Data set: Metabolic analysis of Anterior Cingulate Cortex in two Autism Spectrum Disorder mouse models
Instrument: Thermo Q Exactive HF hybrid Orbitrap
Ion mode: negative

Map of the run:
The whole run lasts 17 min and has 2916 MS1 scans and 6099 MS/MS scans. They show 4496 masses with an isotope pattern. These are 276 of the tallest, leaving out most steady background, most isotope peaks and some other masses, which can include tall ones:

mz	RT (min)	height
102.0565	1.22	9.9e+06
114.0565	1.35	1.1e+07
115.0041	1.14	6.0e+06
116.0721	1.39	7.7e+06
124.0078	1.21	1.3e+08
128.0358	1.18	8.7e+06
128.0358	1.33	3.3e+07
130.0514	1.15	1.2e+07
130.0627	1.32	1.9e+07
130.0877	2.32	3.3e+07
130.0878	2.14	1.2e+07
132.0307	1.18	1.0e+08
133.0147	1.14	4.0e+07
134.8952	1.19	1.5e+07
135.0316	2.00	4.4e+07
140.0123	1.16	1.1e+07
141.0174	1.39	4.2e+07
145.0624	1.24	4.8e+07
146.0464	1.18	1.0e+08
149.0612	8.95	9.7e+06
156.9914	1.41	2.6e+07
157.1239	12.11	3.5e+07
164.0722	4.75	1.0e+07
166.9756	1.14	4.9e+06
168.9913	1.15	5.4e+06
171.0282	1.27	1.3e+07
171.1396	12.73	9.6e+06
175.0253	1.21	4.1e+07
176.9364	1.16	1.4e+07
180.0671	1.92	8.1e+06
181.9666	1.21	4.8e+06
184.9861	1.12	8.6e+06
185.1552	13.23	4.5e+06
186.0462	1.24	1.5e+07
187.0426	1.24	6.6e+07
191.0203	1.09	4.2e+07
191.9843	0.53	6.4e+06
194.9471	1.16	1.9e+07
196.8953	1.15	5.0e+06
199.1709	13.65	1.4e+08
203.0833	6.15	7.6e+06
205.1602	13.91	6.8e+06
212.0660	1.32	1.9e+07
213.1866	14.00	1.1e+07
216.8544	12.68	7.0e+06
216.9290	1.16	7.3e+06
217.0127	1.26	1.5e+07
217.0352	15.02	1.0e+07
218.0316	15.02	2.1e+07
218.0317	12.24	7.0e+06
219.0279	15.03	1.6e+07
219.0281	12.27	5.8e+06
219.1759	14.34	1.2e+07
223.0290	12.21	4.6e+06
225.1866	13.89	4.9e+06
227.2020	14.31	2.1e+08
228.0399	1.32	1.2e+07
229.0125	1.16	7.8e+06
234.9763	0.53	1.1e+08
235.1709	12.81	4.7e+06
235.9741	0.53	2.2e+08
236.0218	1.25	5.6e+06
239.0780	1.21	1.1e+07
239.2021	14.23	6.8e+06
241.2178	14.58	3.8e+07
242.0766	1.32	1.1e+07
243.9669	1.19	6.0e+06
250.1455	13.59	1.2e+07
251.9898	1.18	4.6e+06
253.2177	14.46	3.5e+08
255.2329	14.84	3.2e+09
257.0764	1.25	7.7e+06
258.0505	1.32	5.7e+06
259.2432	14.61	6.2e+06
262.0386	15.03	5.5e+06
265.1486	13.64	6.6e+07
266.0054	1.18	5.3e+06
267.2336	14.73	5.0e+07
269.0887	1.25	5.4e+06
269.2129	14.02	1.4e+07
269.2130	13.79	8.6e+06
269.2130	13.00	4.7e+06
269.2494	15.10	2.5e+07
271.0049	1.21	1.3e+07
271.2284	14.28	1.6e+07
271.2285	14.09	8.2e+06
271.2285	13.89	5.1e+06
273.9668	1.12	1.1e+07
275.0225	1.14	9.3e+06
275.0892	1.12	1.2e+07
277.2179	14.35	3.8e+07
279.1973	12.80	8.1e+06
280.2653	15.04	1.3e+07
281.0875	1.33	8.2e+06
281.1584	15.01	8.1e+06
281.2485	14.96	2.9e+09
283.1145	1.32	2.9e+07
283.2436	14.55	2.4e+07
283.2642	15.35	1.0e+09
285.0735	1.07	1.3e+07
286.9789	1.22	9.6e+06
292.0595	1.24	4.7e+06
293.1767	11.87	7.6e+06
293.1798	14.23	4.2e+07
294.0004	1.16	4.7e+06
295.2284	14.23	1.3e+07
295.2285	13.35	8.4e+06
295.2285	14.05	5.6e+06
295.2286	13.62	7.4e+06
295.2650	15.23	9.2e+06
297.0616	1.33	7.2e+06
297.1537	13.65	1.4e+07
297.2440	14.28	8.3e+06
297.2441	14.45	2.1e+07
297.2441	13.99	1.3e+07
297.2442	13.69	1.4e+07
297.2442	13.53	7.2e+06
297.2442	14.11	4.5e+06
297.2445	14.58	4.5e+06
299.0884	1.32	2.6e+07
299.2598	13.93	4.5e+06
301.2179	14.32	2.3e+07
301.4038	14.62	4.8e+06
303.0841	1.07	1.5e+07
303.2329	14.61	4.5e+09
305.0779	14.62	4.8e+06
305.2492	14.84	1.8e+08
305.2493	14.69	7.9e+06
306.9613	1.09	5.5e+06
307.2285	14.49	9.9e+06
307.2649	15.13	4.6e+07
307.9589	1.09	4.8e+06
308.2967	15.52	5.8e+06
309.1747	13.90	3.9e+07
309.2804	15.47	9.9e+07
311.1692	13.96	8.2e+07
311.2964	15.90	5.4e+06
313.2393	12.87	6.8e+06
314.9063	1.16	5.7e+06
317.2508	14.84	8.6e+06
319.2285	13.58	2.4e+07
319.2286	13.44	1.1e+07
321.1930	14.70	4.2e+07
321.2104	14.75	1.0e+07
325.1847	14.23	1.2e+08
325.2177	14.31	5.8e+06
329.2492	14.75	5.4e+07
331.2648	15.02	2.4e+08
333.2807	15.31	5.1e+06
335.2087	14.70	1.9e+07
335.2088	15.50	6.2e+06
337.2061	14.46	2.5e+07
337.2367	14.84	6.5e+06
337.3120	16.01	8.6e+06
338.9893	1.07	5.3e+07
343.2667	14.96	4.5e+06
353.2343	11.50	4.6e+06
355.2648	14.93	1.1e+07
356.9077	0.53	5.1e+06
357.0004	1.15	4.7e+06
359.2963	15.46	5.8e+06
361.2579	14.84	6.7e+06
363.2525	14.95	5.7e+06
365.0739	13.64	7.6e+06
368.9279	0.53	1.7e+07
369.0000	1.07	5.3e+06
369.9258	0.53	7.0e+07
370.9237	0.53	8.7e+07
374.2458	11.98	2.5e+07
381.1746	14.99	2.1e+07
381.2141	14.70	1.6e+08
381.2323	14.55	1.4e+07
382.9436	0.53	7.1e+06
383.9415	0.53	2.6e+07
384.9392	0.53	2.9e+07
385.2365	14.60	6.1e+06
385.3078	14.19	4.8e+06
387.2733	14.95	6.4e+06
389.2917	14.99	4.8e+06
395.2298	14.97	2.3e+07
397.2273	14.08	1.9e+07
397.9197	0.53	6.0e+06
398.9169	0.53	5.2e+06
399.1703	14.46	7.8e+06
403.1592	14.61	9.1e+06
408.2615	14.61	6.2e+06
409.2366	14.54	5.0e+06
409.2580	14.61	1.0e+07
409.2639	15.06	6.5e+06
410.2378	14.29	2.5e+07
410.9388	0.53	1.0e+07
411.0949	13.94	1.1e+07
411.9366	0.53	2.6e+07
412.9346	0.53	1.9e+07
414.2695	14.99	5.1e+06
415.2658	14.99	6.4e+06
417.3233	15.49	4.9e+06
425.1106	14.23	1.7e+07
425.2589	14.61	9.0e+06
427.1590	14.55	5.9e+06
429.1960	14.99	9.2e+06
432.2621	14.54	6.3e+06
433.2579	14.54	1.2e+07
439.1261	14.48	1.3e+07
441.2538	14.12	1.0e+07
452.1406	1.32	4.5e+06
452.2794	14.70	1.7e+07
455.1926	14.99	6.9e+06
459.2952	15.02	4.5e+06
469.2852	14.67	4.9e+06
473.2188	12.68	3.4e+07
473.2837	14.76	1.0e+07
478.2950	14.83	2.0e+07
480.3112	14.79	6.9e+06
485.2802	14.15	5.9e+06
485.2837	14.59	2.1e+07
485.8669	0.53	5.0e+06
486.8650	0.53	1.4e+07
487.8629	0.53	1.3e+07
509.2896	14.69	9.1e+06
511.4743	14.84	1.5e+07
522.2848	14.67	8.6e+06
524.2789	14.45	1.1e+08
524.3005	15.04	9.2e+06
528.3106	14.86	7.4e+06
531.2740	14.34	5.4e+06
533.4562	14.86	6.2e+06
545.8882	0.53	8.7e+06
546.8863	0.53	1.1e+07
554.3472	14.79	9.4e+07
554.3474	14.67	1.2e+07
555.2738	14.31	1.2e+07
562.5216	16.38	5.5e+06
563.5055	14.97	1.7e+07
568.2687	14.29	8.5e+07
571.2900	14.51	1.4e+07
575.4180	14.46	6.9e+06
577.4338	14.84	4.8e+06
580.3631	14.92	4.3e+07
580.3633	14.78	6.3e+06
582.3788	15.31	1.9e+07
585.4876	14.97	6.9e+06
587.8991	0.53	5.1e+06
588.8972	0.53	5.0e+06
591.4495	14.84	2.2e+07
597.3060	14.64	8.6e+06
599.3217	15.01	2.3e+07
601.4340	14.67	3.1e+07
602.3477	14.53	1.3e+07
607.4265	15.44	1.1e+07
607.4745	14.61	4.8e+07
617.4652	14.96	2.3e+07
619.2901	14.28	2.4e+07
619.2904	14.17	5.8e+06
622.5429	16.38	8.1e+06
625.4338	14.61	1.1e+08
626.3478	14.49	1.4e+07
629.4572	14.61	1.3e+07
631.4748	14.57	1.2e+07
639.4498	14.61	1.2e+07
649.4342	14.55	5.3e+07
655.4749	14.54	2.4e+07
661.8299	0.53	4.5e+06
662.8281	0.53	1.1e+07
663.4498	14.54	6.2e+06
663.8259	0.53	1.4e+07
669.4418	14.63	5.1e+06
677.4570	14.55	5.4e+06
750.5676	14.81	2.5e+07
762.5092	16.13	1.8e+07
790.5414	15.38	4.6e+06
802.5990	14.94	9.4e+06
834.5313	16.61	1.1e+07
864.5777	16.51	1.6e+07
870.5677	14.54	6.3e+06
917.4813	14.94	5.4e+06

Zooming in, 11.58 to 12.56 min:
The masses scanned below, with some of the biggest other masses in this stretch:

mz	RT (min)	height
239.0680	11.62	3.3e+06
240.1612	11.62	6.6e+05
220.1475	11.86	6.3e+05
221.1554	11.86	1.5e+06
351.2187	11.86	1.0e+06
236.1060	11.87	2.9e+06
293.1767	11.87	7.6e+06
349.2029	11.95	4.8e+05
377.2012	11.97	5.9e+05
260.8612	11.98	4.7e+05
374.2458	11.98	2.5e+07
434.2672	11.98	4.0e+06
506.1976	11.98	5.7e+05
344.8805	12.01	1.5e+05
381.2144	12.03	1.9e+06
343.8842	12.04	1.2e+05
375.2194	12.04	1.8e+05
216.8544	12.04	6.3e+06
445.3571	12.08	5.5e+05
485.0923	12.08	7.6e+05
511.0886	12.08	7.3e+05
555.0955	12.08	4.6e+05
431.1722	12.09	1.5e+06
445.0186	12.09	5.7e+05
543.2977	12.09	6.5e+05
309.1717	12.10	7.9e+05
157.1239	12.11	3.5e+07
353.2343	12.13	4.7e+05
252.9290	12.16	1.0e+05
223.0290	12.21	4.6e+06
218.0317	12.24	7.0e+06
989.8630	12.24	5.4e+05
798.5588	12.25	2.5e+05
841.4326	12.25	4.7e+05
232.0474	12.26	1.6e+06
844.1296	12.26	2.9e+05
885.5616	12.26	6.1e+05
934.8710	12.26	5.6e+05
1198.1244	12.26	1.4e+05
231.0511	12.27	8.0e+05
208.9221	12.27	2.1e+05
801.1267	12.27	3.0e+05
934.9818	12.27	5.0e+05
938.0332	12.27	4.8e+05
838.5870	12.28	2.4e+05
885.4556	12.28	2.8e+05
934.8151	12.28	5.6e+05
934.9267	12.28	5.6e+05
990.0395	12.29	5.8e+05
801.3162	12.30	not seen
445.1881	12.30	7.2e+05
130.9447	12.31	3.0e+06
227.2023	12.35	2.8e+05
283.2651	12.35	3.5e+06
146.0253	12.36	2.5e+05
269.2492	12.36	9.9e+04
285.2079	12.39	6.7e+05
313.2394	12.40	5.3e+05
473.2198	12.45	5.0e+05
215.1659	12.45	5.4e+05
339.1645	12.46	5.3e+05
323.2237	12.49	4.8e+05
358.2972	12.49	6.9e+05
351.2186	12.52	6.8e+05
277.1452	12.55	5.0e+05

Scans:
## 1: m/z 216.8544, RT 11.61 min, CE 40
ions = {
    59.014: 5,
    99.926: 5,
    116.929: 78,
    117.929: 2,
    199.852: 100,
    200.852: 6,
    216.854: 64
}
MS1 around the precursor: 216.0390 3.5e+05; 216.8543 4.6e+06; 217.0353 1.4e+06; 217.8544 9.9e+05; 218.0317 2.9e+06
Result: Reads as inorganic or metal-containing ion. (p = 0.80)

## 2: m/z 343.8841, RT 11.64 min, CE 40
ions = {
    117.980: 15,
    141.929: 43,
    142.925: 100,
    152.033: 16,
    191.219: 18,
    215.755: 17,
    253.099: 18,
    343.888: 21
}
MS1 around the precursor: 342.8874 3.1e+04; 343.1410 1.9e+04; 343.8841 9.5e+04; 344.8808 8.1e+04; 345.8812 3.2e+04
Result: Reads as inorganic or metal-containing ion. (p = 0.65)

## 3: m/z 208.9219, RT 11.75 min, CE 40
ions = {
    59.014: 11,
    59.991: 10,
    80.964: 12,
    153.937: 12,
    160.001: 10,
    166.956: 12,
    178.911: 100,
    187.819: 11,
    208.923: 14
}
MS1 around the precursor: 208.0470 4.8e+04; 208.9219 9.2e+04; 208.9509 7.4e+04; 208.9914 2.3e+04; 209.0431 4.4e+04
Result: Reads as inorganic or metal-containing ion. A better scan would help confirm this. (p = 0.78) The spectrum may be mixed.

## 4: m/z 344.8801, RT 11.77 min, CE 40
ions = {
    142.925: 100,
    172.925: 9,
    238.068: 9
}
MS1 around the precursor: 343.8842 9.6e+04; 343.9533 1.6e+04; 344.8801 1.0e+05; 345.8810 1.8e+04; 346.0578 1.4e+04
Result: Reads as inorganic or metal-containing ion. A better scan would help confirm this. (p = 0.78)

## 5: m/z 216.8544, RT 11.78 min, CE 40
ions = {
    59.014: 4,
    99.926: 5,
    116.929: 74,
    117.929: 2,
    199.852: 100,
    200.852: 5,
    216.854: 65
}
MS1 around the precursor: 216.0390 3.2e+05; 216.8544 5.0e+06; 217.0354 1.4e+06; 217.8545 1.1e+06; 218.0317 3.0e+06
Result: Reads as inorganic or metal-containing ion. (p = 0.80)

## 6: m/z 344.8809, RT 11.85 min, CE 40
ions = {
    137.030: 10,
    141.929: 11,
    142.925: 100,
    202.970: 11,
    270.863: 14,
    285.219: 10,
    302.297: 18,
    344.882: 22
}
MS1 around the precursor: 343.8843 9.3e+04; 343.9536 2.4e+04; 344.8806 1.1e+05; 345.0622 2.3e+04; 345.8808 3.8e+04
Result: Reads as inorganic or metal-containing ion. (p = 0.80)

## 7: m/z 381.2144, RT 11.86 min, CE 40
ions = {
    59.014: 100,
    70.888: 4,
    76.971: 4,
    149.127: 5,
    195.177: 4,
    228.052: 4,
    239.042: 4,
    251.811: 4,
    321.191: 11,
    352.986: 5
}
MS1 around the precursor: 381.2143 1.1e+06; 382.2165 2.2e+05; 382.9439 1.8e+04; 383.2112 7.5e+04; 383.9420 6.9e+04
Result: Best ion formula, uncertain: C17H33O9-. A better scan would help confirm this. (p = 0.78).
Peak assignments: 59.014: C2H3O2-

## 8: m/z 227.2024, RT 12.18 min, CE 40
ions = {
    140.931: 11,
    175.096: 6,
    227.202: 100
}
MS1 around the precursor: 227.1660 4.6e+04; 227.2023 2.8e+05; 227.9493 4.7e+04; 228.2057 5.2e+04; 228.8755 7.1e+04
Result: Ion formula C14H27O2-; adduct and structure open. A better scan would help confirm this.

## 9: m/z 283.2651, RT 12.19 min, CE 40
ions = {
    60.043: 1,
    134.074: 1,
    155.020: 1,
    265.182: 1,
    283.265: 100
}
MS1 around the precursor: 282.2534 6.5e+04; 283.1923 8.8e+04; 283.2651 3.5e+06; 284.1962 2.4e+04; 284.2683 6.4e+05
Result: Best ion formula, uncertain: C18H35O2-.

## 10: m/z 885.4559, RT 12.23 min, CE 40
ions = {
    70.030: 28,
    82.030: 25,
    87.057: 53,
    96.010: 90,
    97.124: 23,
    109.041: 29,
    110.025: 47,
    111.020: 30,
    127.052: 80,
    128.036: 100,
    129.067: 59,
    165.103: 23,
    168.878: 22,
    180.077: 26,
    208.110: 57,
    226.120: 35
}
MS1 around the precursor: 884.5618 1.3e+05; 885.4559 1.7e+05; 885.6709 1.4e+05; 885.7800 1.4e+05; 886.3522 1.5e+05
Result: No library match. No confident formula. The spectrum may be mixed.

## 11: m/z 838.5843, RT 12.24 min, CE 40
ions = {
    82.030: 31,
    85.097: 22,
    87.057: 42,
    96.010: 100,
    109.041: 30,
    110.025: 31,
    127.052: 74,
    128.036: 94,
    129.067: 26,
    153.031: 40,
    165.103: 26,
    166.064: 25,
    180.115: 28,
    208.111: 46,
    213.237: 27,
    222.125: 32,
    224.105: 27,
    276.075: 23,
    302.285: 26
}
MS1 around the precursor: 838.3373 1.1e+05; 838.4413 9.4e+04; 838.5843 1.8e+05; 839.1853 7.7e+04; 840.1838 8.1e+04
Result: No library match. No confident formula. The spectrum may be mixed.

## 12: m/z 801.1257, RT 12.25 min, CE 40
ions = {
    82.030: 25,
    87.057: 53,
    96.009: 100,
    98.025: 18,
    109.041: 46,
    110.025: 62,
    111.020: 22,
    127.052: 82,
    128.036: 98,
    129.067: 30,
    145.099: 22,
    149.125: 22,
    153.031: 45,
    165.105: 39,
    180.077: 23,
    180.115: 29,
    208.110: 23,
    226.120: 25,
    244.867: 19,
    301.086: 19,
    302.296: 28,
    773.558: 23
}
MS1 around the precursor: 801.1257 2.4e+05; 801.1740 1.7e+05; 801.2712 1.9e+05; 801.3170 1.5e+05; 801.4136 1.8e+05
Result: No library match. No confident formula. The spectrum may be mixed.

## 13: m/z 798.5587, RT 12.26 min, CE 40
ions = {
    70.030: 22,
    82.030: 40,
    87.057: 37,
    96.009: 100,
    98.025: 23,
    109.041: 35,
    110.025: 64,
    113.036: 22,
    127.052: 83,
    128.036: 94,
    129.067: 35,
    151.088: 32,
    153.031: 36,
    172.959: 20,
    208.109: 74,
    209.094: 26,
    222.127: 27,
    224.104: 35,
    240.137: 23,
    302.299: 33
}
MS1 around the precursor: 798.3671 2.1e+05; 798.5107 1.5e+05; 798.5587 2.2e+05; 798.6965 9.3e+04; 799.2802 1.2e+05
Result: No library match. No confident formula. The spectrum may be mixed.

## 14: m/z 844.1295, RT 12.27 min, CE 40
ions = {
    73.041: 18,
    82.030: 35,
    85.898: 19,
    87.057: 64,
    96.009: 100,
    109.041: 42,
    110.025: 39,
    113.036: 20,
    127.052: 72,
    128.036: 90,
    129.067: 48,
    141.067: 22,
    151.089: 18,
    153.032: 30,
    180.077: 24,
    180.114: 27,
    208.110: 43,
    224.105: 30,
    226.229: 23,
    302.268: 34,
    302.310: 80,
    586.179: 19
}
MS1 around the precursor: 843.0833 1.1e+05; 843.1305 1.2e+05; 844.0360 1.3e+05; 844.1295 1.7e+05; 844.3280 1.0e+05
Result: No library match. No confident formula. The spectrum may be mixed.

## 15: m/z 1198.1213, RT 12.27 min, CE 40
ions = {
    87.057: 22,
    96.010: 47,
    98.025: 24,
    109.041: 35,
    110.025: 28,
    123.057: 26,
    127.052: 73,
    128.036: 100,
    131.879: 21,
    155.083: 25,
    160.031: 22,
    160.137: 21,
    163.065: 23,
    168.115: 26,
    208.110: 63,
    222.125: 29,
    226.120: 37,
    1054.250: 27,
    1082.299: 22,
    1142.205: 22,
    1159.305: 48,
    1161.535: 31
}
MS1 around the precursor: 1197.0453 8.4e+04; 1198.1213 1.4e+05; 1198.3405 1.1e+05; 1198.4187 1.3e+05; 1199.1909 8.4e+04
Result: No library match. No confident formula. The spectrum may be mixed.

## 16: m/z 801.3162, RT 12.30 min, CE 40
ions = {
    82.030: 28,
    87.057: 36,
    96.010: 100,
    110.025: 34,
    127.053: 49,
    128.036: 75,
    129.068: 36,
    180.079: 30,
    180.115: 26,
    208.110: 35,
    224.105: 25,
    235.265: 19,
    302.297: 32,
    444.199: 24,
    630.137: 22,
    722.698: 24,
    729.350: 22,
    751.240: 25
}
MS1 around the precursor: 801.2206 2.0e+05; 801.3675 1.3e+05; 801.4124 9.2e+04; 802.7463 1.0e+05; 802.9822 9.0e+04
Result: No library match. No confident formula.

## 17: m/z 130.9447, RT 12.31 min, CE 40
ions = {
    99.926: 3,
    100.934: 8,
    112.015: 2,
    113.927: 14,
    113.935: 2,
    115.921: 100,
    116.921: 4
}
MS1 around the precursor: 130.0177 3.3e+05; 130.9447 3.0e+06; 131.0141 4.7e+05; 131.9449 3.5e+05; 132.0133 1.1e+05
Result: Reads as inorganic or metal-containing ion. (p = 0.80)

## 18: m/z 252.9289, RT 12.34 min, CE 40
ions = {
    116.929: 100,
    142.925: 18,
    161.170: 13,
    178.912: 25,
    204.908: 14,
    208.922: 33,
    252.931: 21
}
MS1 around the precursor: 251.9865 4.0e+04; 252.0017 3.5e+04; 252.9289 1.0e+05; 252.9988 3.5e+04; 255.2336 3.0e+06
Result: Reads as inorganic or metal-containing ion. (p = 0.80) The spectrum may be mixed.

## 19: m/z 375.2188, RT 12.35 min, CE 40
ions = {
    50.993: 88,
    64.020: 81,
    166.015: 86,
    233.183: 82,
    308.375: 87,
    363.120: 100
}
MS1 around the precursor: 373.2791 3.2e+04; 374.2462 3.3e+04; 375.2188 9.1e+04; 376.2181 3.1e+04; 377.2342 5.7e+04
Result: Best ion formula, uncertain: C22H31O5-. Some main peaks are unassigned, so the spectrum may be mixed.

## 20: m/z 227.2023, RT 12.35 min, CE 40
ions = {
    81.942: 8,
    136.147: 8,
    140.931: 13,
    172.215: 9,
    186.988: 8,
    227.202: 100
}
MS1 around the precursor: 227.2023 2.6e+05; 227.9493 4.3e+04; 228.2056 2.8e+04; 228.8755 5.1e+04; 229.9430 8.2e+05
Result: Ion formula C14H27O2-; adduct and structure open.

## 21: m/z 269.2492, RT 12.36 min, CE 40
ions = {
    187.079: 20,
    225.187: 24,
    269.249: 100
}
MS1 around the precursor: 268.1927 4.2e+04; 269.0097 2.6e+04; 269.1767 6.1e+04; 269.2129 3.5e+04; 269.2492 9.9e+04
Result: Ion formula C17H33O2-; adduct and structure open. A better scan would help confirm this. (p = 0.91) The spectrum may be mixed.
Peak assignments: 269.249: C17H33O2- precursor | 225.187: C14H25O2- (C3H8 lost)

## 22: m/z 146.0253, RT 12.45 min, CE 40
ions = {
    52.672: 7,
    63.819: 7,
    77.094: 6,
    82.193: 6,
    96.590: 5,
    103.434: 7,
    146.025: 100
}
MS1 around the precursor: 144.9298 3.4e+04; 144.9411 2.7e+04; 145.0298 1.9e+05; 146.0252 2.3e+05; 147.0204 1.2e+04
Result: Best ion formula, uncertain: C8H4NO2-. A better scan would help confirm this.

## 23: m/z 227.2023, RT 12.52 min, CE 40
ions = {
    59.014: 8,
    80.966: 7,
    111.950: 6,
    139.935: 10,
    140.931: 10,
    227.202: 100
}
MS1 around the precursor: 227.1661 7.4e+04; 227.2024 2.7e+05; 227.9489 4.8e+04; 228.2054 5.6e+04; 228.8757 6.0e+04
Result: Likely formula C14H28O2 ([M-H]-, ion C14H27O2-).

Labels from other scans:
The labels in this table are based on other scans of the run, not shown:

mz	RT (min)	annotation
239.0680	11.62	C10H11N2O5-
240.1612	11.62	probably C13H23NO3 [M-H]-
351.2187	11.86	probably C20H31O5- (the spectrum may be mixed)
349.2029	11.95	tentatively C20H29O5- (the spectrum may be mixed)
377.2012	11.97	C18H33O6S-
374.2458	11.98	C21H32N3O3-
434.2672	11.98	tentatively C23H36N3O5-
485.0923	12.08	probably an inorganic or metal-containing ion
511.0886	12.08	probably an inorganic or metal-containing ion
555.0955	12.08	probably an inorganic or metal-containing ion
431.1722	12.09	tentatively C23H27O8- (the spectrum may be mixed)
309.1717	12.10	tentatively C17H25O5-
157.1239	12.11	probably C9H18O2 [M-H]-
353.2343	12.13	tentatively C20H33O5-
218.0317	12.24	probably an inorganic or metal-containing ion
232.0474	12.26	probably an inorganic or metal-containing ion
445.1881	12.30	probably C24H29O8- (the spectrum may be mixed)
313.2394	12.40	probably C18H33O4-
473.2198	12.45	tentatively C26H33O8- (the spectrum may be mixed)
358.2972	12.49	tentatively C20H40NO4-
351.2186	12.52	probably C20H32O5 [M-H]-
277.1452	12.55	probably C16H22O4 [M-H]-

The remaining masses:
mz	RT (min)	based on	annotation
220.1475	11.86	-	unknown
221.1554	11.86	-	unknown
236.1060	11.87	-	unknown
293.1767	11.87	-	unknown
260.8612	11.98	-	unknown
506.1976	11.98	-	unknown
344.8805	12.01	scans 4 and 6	probably an inorganic or metal-containing ion
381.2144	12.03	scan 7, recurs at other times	tentatively C17H33O9- (perhaps background, or a peak's tail)
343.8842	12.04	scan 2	probably an inorganic or metal-containing ion
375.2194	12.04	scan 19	tentatively C22H31O5- (the spectrum may be mixed)
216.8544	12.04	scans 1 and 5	probably an inorganic or metal-containing ion
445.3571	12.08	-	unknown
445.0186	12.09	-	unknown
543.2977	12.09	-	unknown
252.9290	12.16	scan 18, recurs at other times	probably an inorganic or metal-containing ion (perhaps background, or a peak's tail)
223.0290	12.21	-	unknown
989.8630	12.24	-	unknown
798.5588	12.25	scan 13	unknown
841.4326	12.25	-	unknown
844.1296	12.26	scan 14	unknown
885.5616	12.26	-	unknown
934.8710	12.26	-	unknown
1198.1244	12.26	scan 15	unknown
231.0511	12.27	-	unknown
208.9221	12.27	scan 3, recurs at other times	probably an inorganic or metal-containing ion (perhaps background, or a peak's tail)
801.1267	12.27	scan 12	unknown
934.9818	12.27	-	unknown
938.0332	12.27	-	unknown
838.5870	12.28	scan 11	unknown
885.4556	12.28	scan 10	unknown
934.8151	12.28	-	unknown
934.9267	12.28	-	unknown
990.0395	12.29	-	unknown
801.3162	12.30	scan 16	unknown
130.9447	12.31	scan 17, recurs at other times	probably an inorganic or metal-containing ion (perhaps background, or a peak's tail)
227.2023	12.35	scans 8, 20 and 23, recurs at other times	probably C14H28O2 [M-H]- (perhaps background, or a peak's tail)
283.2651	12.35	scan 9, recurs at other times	tentatively C18H35O2- (perhaps background, or a peak's tail)
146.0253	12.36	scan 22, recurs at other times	tentatively C8H4NO2- (perhaps background, or a peak's tail)
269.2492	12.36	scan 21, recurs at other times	probably C17H33O2- (the spectrum may be mixed) (perhaps background, or a peak's tail)
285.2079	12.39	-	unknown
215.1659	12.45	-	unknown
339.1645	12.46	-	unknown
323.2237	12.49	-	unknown